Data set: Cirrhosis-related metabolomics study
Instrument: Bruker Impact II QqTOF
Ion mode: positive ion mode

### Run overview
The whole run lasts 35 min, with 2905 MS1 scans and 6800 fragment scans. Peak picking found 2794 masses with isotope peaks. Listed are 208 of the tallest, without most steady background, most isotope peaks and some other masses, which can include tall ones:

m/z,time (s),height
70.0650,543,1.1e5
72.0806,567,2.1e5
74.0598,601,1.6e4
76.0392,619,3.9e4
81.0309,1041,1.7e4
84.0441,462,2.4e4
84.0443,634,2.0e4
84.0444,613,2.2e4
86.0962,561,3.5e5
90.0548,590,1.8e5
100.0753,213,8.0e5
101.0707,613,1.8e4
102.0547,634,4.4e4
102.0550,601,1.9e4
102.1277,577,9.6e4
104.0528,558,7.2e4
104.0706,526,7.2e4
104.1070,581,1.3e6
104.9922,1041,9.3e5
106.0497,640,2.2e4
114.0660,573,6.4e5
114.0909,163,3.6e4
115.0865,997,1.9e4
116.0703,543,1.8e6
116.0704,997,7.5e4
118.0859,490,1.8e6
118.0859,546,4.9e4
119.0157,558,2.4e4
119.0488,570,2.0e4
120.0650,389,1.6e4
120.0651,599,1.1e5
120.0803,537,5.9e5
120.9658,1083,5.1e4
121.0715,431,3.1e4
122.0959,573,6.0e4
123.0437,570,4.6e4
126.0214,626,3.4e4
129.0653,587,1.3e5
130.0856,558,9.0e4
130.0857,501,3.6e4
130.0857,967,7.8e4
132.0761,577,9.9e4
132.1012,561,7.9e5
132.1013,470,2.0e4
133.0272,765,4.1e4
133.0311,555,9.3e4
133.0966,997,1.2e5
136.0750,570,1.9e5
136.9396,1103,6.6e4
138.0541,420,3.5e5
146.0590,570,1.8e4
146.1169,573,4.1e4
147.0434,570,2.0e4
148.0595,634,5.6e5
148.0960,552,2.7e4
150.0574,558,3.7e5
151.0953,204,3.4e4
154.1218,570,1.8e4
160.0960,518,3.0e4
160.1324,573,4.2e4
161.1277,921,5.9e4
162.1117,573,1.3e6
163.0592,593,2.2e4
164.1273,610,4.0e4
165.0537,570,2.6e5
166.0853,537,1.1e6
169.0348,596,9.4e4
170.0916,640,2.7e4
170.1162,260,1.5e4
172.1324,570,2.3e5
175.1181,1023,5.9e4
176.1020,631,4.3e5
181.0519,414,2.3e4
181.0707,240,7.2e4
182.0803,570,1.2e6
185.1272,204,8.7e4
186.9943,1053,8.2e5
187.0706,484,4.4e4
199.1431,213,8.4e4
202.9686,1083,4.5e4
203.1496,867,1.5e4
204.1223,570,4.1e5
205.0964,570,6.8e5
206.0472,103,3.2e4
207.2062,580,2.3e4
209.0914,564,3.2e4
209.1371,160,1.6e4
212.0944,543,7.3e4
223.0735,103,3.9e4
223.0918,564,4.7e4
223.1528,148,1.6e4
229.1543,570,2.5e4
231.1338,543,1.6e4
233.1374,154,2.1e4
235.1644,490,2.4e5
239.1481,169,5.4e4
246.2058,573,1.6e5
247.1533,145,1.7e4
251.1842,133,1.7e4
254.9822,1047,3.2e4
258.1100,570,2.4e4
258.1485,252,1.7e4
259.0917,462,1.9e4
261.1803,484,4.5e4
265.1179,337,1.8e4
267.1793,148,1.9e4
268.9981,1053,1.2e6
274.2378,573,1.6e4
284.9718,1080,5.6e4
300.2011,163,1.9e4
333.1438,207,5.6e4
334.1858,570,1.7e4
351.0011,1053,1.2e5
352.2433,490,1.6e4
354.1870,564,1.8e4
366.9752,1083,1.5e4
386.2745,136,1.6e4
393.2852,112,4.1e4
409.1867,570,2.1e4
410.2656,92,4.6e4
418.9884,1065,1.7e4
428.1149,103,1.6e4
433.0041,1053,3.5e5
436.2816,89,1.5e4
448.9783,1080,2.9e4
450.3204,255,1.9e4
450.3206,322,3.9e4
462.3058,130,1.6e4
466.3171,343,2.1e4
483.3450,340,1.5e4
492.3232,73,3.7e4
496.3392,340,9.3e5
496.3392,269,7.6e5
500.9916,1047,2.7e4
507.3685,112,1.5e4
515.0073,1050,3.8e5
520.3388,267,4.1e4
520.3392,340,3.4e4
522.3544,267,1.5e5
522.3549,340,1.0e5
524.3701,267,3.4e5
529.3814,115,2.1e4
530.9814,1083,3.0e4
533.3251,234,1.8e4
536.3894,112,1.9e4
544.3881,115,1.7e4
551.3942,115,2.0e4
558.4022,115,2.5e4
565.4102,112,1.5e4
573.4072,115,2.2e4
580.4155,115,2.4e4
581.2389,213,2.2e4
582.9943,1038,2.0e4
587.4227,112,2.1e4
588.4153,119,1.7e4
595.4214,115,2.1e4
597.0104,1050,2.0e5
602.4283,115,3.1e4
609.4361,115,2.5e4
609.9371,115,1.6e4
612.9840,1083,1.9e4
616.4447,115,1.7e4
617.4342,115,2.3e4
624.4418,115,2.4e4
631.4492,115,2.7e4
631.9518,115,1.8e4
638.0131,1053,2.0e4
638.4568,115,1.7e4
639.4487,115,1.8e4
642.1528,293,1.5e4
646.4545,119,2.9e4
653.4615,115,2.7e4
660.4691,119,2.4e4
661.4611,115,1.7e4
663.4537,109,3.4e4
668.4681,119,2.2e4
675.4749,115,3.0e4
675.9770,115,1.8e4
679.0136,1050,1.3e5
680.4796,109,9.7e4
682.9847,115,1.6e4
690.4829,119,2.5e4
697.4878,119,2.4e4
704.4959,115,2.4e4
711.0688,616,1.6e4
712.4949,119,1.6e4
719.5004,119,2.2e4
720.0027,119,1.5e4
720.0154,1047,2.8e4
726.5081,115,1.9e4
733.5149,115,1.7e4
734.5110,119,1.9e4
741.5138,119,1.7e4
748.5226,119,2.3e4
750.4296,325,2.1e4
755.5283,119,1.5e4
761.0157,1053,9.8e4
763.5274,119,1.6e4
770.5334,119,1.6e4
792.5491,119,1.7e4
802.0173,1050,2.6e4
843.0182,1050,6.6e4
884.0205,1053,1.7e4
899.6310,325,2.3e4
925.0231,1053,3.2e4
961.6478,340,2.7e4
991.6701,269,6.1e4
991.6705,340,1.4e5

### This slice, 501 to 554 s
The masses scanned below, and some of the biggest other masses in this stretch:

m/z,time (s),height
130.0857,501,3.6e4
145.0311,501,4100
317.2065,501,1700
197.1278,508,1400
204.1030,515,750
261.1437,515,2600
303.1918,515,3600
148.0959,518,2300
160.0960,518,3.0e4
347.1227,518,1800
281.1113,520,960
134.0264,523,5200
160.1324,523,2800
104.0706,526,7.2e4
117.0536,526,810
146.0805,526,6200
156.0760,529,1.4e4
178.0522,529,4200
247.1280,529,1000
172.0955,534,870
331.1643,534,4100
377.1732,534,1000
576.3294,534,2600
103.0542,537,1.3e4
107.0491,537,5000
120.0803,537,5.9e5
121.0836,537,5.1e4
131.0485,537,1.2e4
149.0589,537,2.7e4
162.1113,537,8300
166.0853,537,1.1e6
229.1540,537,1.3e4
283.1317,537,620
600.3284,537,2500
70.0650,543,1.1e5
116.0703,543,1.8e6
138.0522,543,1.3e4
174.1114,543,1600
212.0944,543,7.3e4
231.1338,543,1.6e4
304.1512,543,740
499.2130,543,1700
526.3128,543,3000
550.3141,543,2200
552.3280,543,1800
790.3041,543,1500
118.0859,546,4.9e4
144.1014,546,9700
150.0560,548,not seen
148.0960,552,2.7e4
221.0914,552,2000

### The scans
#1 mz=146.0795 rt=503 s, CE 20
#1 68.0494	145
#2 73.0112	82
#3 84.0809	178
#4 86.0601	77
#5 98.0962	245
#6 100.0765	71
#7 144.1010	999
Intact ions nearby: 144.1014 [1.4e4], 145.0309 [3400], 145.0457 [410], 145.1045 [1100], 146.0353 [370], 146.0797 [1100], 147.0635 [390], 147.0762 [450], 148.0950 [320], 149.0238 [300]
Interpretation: Best ion formula, uncertain: C6H12NO3+. Much of the strong signal is not assigned to this ion.

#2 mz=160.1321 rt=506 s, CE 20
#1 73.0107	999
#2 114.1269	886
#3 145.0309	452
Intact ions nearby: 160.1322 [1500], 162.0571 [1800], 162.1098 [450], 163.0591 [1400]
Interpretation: Ion formula C8H18NO2+; adduct and structure open. Much of the strong signal is not assigned to this ion.

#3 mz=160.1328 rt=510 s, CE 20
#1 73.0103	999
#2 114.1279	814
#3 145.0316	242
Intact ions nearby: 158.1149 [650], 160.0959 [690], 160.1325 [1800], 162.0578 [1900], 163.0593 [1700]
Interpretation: Ion formula C8H18NO2+; adduct and structure open.

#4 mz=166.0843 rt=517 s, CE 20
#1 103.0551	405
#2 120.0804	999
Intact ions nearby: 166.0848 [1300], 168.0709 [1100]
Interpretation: Likely Phenylalanine, NC(Cc1ccccc1)C(=O)O (C9H11NO2, [M+H]+). Estimated probability 0.85. Class: Carboxylic acids and derivatives. A better scan would help confirm this.
Candidates for C9H11NO2 [M+H]+, with the chance of each:
85% Phenylalanine, NC(Cc1ccccc1)C(=O)O
15% none of these
Peak assignments:
120.0804 = C8H10N+ phenylalanine immonium
103.0551 = C8H7+

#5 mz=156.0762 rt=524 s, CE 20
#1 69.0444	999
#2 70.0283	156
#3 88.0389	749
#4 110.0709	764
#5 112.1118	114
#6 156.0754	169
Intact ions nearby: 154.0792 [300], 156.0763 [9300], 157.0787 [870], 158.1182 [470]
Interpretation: Likely 3-(1-Pyrazolyl)-alanine, NC(Cn1cccn1)C(=O)O (C6H9N3O2, [M+H]+). Estimated probability 0.78. Class: Carboxylic acids and derivatives.
Candidates for C6H9N3O2 [M+H]+, with the chance of each:
78% 3-(1-Pyrazolyl)-alanine, NC(Cn1cccn1)C(=O)O
22% none of these
Peak assignments:
156.0754 = C6H10N3O2+ precursor
110.0709 = C5H8N3+
88.0389 = C3H6NO2+
70.0283 = C3H4NO+
69.0444 = C3H5N2+

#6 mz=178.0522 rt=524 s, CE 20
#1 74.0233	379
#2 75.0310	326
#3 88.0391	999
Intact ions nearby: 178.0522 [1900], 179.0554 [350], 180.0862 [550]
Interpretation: [M+H]+ of C6H11NO3S; best candidate, uncertain: 2-amino-3-prop-2-enylsulfinylpropanoic acid, C=CC[S+]([O-])CC(N)C(=O)O. Estimated probability 0.70. Class: Carboxylic acids and derivatives.
Candidates for C6H11NO3S [M+H]+, with the chance of each:
70% 2-amino-3-prop-2-enylsulfinylpropanoic acid, C=CC[S+]([O-])CC(N)C(=O)O
30% none of these
Peak assignments:
88.0391 = C3H6NO2+
74.0233 = C2H4NO2+

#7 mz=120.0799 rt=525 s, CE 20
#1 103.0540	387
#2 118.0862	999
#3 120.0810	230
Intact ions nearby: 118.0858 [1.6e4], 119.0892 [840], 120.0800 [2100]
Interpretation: Appears at about the same time as scan 4, whose fragments include this mass, so it may be a piece broken off in the ion source. Without that clue: Ion formula C8H10N+; adduct and structure open. A better scan would help confirm this. Much of the strong signal is not assigned to this ion.

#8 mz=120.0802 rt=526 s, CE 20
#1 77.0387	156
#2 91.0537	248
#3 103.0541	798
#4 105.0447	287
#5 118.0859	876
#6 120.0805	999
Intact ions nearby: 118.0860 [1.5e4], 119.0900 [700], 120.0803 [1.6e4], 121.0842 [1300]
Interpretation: Comes out with scan 4, which has this ion among its fragments, so it may be a piece formed before the scan. From this scan alone: Ion formula C8H10N+; adduct and structure open. A better scan would help confirm this. Estimated probability 0.94.
Peak assignments:
120.0805 = C8H10N+ precursor
103.0541 = C8H7+
91.0537 = C7H7+
77.0387 = C6H5+

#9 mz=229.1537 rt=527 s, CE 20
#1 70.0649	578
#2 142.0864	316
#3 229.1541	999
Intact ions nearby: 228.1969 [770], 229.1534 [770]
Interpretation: Best ion formula, uncertain: C11H21N2O3+. A better scan would help confirm this. Estimated probability 0.84.
Peak assignments:
229.1541 = C11H21N2O3+ precursor
142.0864 = C7H12NO2+
70.0649 = C4H8N+

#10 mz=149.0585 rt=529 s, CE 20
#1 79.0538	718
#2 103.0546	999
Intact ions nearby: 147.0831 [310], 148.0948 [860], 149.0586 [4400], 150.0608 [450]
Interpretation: Ion formula C9H9O2+; adduct and structure open. Estimated probability 1.00.
Candidates, with the chance of each:
7% 3-Isochromanone, O=C1Cc2ccccc2CO1 as [M+H]+
5% Tropic acid, O=C(O)C(CO)c1ccccc1 as [M+H-H2O]+
5% 3-phenyllactic acid, O=C(O)C(O)Cc1ccccc1 as [M+H-H2O]+
83% none of these
Peak assignments:
103.0546 = C8H7+
79.0538 = C6H7+

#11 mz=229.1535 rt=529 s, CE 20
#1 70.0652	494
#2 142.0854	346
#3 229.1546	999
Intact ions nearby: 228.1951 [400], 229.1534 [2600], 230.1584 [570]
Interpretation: [M]+ of C11H21N2O3; best candidate, uncertain: Tmap, CC(C(=O)N1CCCC1C(=O)[O-])[N+](C)(C)C. Estimated probability 0.65. Class: Carboxylic acids and derivatives. A better scan would help confirm this.
Candidates for C11H20N2O3 [M]+, with the chance of each:
65% Tmap, CC(C(=O)N1CCCC1C(=O)[O-])[N+](C)(C)C
35% none of these
Peak assignments:
229.1546 = C11H21N2O3+ precursor
142.0854 = C7H12NO2+
70.0652 = C4H8N+

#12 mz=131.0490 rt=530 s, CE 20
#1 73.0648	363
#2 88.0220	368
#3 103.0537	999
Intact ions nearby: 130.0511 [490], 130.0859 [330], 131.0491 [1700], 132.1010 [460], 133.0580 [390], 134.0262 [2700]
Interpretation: Best ion formula, uncertain: C9H7O+. Estimated probability 0.55.
Candidates for C9H8O2 [M+H-H2O]+, with the chance of each:
27% Cinnamic acid, O=C(O)C=Cc1ccccc1
73% none of these
Peak assignments:
103.0537 = C8H7+

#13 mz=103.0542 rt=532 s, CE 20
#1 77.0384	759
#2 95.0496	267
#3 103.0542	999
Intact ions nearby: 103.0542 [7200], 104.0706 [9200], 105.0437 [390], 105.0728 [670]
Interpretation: This mass peaks at the same time as that of scan 4, whose fragments include this mass, so it may be a piece broken off in the ion source. From this scan alone: Ion formula C8H7+; adduct and structure open. Estimated probability 1.00.
Peak assignments:
103.0542 = C8H7+ precursor
77.0384 = C6H5+

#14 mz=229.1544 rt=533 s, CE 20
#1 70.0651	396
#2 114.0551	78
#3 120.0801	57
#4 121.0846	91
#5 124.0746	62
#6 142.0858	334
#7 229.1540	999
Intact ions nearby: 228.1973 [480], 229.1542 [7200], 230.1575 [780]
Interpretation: [M]+ of C11H21N2O3; best candidate, uncertain: Tmap, CC(C(=O)N1CCCC1C(=O)[O-])[N+](C)(C)C. Estimated probability 0.65. Class: Carboxylic acids and derivatives. A better scan would help confirm this.
Candidates for C11H20N2O3 [M]+, with the chance of each:
65% Tmap, CC(C(=O)N1CCCC1C(=O)[O-])[N+](C)(C)C
35% none of these
Peak assignments:
229.1540 = C11H21N2O3+ precursor
142.0858 = C7H12NO2+
124.0746 = C7H10NO+
121.0846 = C5H13O3+
120.0801 = C8H10N+
114.0551 = C5H8NO2+
70.0651 = C4H8N+

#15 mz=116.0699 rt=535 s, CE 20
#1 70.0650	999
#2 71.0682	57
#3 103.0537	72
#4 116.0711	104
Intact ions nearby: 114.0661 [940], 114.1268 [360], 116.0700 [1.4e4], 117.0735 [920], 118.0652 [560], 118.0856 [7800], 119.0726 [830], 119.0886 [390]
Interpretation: [M+H]+ of C5H9NO2; best candidate, uncertain: Proline, O=C(O)C1CCCN1. Estimated probability 0.64. Class: Carboxylic acids and derivatives.
Candidates for C5H9NO2 [M+H]+, with the chance of each:
64% Proline, O=C(O)C1CCCN1
36% none of these
Peak assignments:
116.0711 = C5H10NO2+ precursor
70.0650 = C4H8N+

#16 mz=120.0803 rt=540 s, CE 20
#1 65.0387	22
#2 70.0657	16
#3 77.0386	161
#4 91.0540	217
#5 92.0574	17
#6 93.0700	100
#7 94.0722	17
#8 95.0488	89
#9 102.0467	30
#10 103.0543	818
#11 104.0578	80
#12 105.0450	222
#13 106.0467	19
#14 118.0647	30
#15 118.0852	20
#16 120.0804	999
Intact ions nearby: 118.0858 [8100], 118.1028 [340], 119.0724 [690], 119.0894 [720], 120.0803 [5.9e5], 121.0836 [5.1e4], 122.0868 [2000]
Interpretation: This mass peaks at the same time as that of scan 4, which has this ion among its fragments, so it may be a piece formed before the scan. From this scan alone: Ion formula C8H10N+; adduct and structure open. May be an in-source fragment. Estimated probability 1.00.
Peak assignments:
120.0804 = C8H10N+ precursor
103.0543 = C8H7+
93.0700 = C7H9+
91.0540 = C7H7+
77.0386 = C6H5+

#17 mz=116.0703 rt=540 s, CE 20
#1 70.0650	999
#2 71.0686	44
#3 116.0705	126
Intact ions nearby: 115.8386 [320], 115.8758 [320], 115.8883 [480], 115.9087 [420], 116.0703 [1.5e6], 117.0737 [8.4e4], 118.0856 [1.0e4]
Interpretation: Ion formula C5H10NO2+; adduct and structure open. Estimated probability 1.00. Class: Carboxylic acids and derivatives. May be an in-source fragment.
Peak assignments:
116.0705 = C5H10NO2+ precursor
70.0650 = C4H8N+

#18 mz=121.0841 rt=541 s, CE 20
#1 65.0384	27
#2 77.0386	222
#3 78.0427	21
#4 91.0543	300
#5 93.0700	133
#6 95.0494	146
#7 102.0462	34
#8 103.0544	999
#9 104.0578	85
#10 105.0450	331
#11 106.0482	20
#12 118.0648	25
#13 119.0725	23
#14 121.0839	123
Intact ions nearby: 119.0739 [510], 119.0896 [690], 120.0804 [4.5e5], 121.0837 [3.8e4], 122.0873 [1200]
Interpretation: Best ion formula, uncertain: C8H10N+. The selected precursor is its M+1 isotope peak. Estimated probability 0.84.

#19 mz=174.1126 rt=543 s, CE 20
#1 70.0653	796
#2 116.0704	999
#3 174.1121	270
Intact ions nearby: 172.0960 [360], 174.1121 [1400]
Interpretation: C8H16NO3+; most likely C8H15NO3 as [M+H]+. No structure assigned. Estimated probability 0.87. Class: Carboxylic acids and derivatives.
Peak assignments:
174.1121 = C8H16NO3+ precursor
116.0704 = C5H10NO2+
70.0653 = C4H8N+

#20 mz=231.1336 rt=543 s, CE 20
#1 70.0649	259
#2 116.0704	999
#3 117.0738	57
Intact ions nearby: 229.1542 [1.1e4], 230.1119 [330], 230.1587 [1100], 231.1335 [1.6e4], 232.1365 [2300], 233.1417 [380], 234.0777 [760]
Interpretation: Comes out with scan 15, and the two masses fit one molecule, C5H9NO2, as [M+H]+ there and [2M+H]+ here. So this ion is probably C10H19N2O4+.
Peak assignments:
116.0704 = C5H10NO2+
70.0649 = C4H8N+

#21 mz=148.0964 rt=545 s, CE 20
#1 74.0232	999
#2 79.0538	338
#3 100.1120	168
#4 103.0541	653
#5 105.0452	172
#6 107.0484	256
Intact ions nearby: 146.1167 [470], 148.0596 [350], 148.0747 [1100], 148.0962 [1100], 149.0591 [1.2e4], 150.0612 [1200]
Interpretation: Ion formula C6H14NO3+; adduct and structure open. A better scan would help confirm this. The spectrum may be mixed.

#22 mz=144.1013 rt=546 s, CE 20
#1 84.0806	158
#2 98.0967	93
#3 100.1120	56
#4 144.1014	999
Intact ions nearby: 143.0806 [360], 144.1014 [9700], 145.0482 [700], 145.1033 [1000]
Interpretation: Ion formula C7H14NO2+; adduct and structure open. Estimated probability 0.98.
Peak assignments:
144.1014 = C7H14NO2+ precursor
100.1120 = C6H14N+
98.0967 = C6H12N+
84.0806 = C5H10N+

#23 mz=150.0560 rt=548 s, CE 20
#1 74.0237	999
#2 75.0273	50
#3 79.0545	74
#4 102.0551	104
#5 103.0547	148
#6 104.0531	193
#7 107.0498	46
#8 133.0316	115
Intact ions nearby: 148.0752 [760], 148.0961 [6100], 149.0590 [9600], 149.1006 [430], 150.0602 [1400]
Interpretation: [M+H]+ of C5H11NO2S; best candidate, uncertain: Methionine, CSCCC(N)C(=O)O. Estimated probability 0.57. Class: Carboxylic acids and derivatives.
Candidates for C5H11NO2S [M+H]+, with the chance of each:
57% Methionine, CSCCC(N)C(=O)O
43% none of these
Peak assignments:
133.0316 = C5H9O2S+
104.0531 = C4H10NS+
102.0551 = C4H8NO2+
74.0237 = C2H4NO2+

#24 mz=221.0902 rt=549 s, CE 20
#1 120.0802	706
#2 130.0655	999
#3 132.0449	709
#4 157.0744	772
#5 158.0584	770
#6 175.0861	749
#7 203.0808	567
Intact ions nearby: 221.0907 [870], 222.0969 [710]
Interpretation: C11H13N2O3+; most likely C11H12N2O3 as [M+H]+. No structure assigned. Estimated probability 0.97. Class: Indoles and derivatives.
Candidates for C11H12N2O3 [M+H]+, with the chance of each:
39% Oxindolylalanine, NC(CC1C(=O)Nc2ccccc21)C(=O)O
5% 2-amino-3-(3-hydroxyindol-3-yl)propanoic acid, NC(CC1(O)C=Nc2ccccc21)C(=O)O
4% 2-(3-amino-2-oxo-3,4-dihydro-1H-quinolin-4-yl)acetic acid, NC1C(=O)Nc2ccccc2C1CC(=O)O
3% NC1CC2(O)C(O)c3ccccc3N2C1=O (in silico)
49% none of these
Peak assignments:
203.0808 = C11H11N2O2+
175.0861 = C10H11N2O+
158.0584 = C10H8NO+
157.0744 = C10H9N2+
132.0449 = C8H6NO+
130.0655 = C9H8N+
120.0802 = C8H10N+

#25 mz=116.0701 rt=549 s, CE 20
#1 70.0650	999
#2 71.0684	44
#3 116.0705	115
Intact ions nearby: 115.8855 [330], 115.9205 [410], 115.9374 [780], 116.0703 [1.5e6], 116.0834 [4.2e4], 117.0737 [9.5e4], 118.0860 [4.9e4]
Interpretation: Likely Proline, O=C(O)C1CCCN1 or a close isomer (C5H9NO2, [M+H]+). Estimated probability 0.85. Class: Carboxylic acids and derivatives.
Candidates for C5H9NO2 [M+H]+, with the chance of each:
46% Proline, O=C(O)C1CCCN1
54% none of these
Peak assignments:
116.0705 = C5H10NO2+ precursor
70.0650 = C4H8N+

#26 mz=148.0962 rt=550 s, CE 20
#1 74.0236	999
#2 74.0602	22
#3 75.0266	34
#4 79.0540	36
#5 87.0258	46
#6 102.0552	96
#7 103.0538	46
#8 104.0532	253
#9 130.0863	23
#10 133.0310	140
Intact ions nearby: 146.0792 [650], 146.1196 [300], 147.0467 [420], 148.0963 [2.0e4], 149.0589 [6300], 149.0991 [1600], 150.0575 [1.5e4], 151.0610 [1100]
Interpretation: Ion formula C6H14NO3+; adduct and structure open. Estimated probability 1.00.
Peak assignments:
102.0552 = C4H8NO2+
74.0236 = C2H4NO2+

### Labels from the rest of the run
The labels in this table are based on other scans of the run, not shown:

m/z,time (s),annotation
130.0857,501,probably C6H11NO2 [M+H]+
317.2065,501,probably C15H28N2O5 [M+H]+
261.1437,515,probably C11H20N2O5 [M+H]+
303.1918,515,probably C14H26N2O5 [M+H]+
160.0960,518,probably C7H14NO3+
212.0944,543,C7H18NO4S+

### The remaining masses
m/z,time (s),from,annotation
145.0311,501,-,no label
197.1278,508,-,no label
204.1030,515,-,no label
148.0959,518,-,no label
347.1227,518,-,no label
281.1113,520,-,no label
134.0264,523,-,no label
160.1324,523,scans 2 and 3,probably C8H18NO2+ (the spectrum may be mixed)
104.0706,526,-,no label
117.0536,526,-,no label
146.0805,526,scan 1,tentatively C6H12NO3+ (the spectrum may be mixed)
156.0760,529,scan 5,"likely 3-(1-Pyrazolyl)-alanine, C6H9N3O2 [M+H]+"
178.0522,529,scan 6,"tentatively 2-amino-3-prop-2-enylsulfinylpropanoic acid, C6H11NO3S [M+H]+"
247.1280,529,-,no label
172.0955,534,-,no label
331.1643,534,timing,probably [2M+H]+ of the molecule that gives 166.0853 (likely Phenylalanine)
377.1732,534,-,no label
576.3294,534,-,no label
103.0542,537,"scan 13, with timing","C8H7+, probably an in-source fragment of the molecule that gives 166.0853 (likely Phenylalanine)"
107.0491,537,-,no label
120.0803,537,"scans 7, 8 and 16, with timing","C8H10N+, probably an in-source fragment of the molecule that gives 166.0853 (likely Phenylalanine)"
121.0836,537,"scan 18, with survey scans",probably an isotope peak of 120.0803
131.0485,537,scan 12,tentatively C9H7O+
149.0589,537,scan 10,C9H9O2+
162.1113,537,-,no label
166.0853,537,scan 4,"likely Phenylalanine, C9H11NO2 [M+H]+"
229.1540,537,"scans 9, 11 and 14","tentatively Tmap, C11H21N2O3 [M]+"
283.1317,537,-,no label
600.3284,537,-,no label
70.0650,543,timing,probably an in-source fragment of the molecule that gives 116.0703 (likely Proline or an isomer)
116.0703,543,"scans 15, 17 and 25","likely Proline or an isomer, C5H9NO2 [M+H]+"
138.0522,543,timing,probably [M+Na]+ of the molecule that gives 116.0703 (likely Proline or an isomer)
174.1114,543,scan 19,probably C8H15NO3 [M+H]+
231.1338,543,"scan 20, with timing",probably [2M+H]+ of the molecule that gives 116.0703 (likely Proline or an isomer)
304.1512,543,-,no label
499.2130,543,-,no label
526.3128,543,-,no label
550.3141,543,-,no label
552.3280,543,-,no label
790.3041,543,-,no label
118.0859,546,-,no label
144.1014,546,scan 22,C7H14NO2+
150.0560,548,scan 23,"tentatively Methionine, C5H11NO2S [M+H]+ (not in the survey scan, so doubtful)"
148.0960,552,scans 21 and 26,probably C6H14NO3+ (the spectrum may be mixed)
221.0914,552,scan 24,probably C11H12N2O3 [M+H]+

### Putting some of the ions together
- At 537 s, 4 masses probably come from one molecule, likely Phenylalanine (C9H11NO2): 166.0853 [M+H]+, 331.1643 [2M+H]+, 103.0542 fragment and 120.0803 fragment.
- At 543 s, 4 masses probably come from one molecule, likely Proline or an isomer (C5H9NO2): 116.0703 [M+H]+, 138.0522 [M+Na]+, 231.1338 [2M+H]+ and 70.0650 fragment.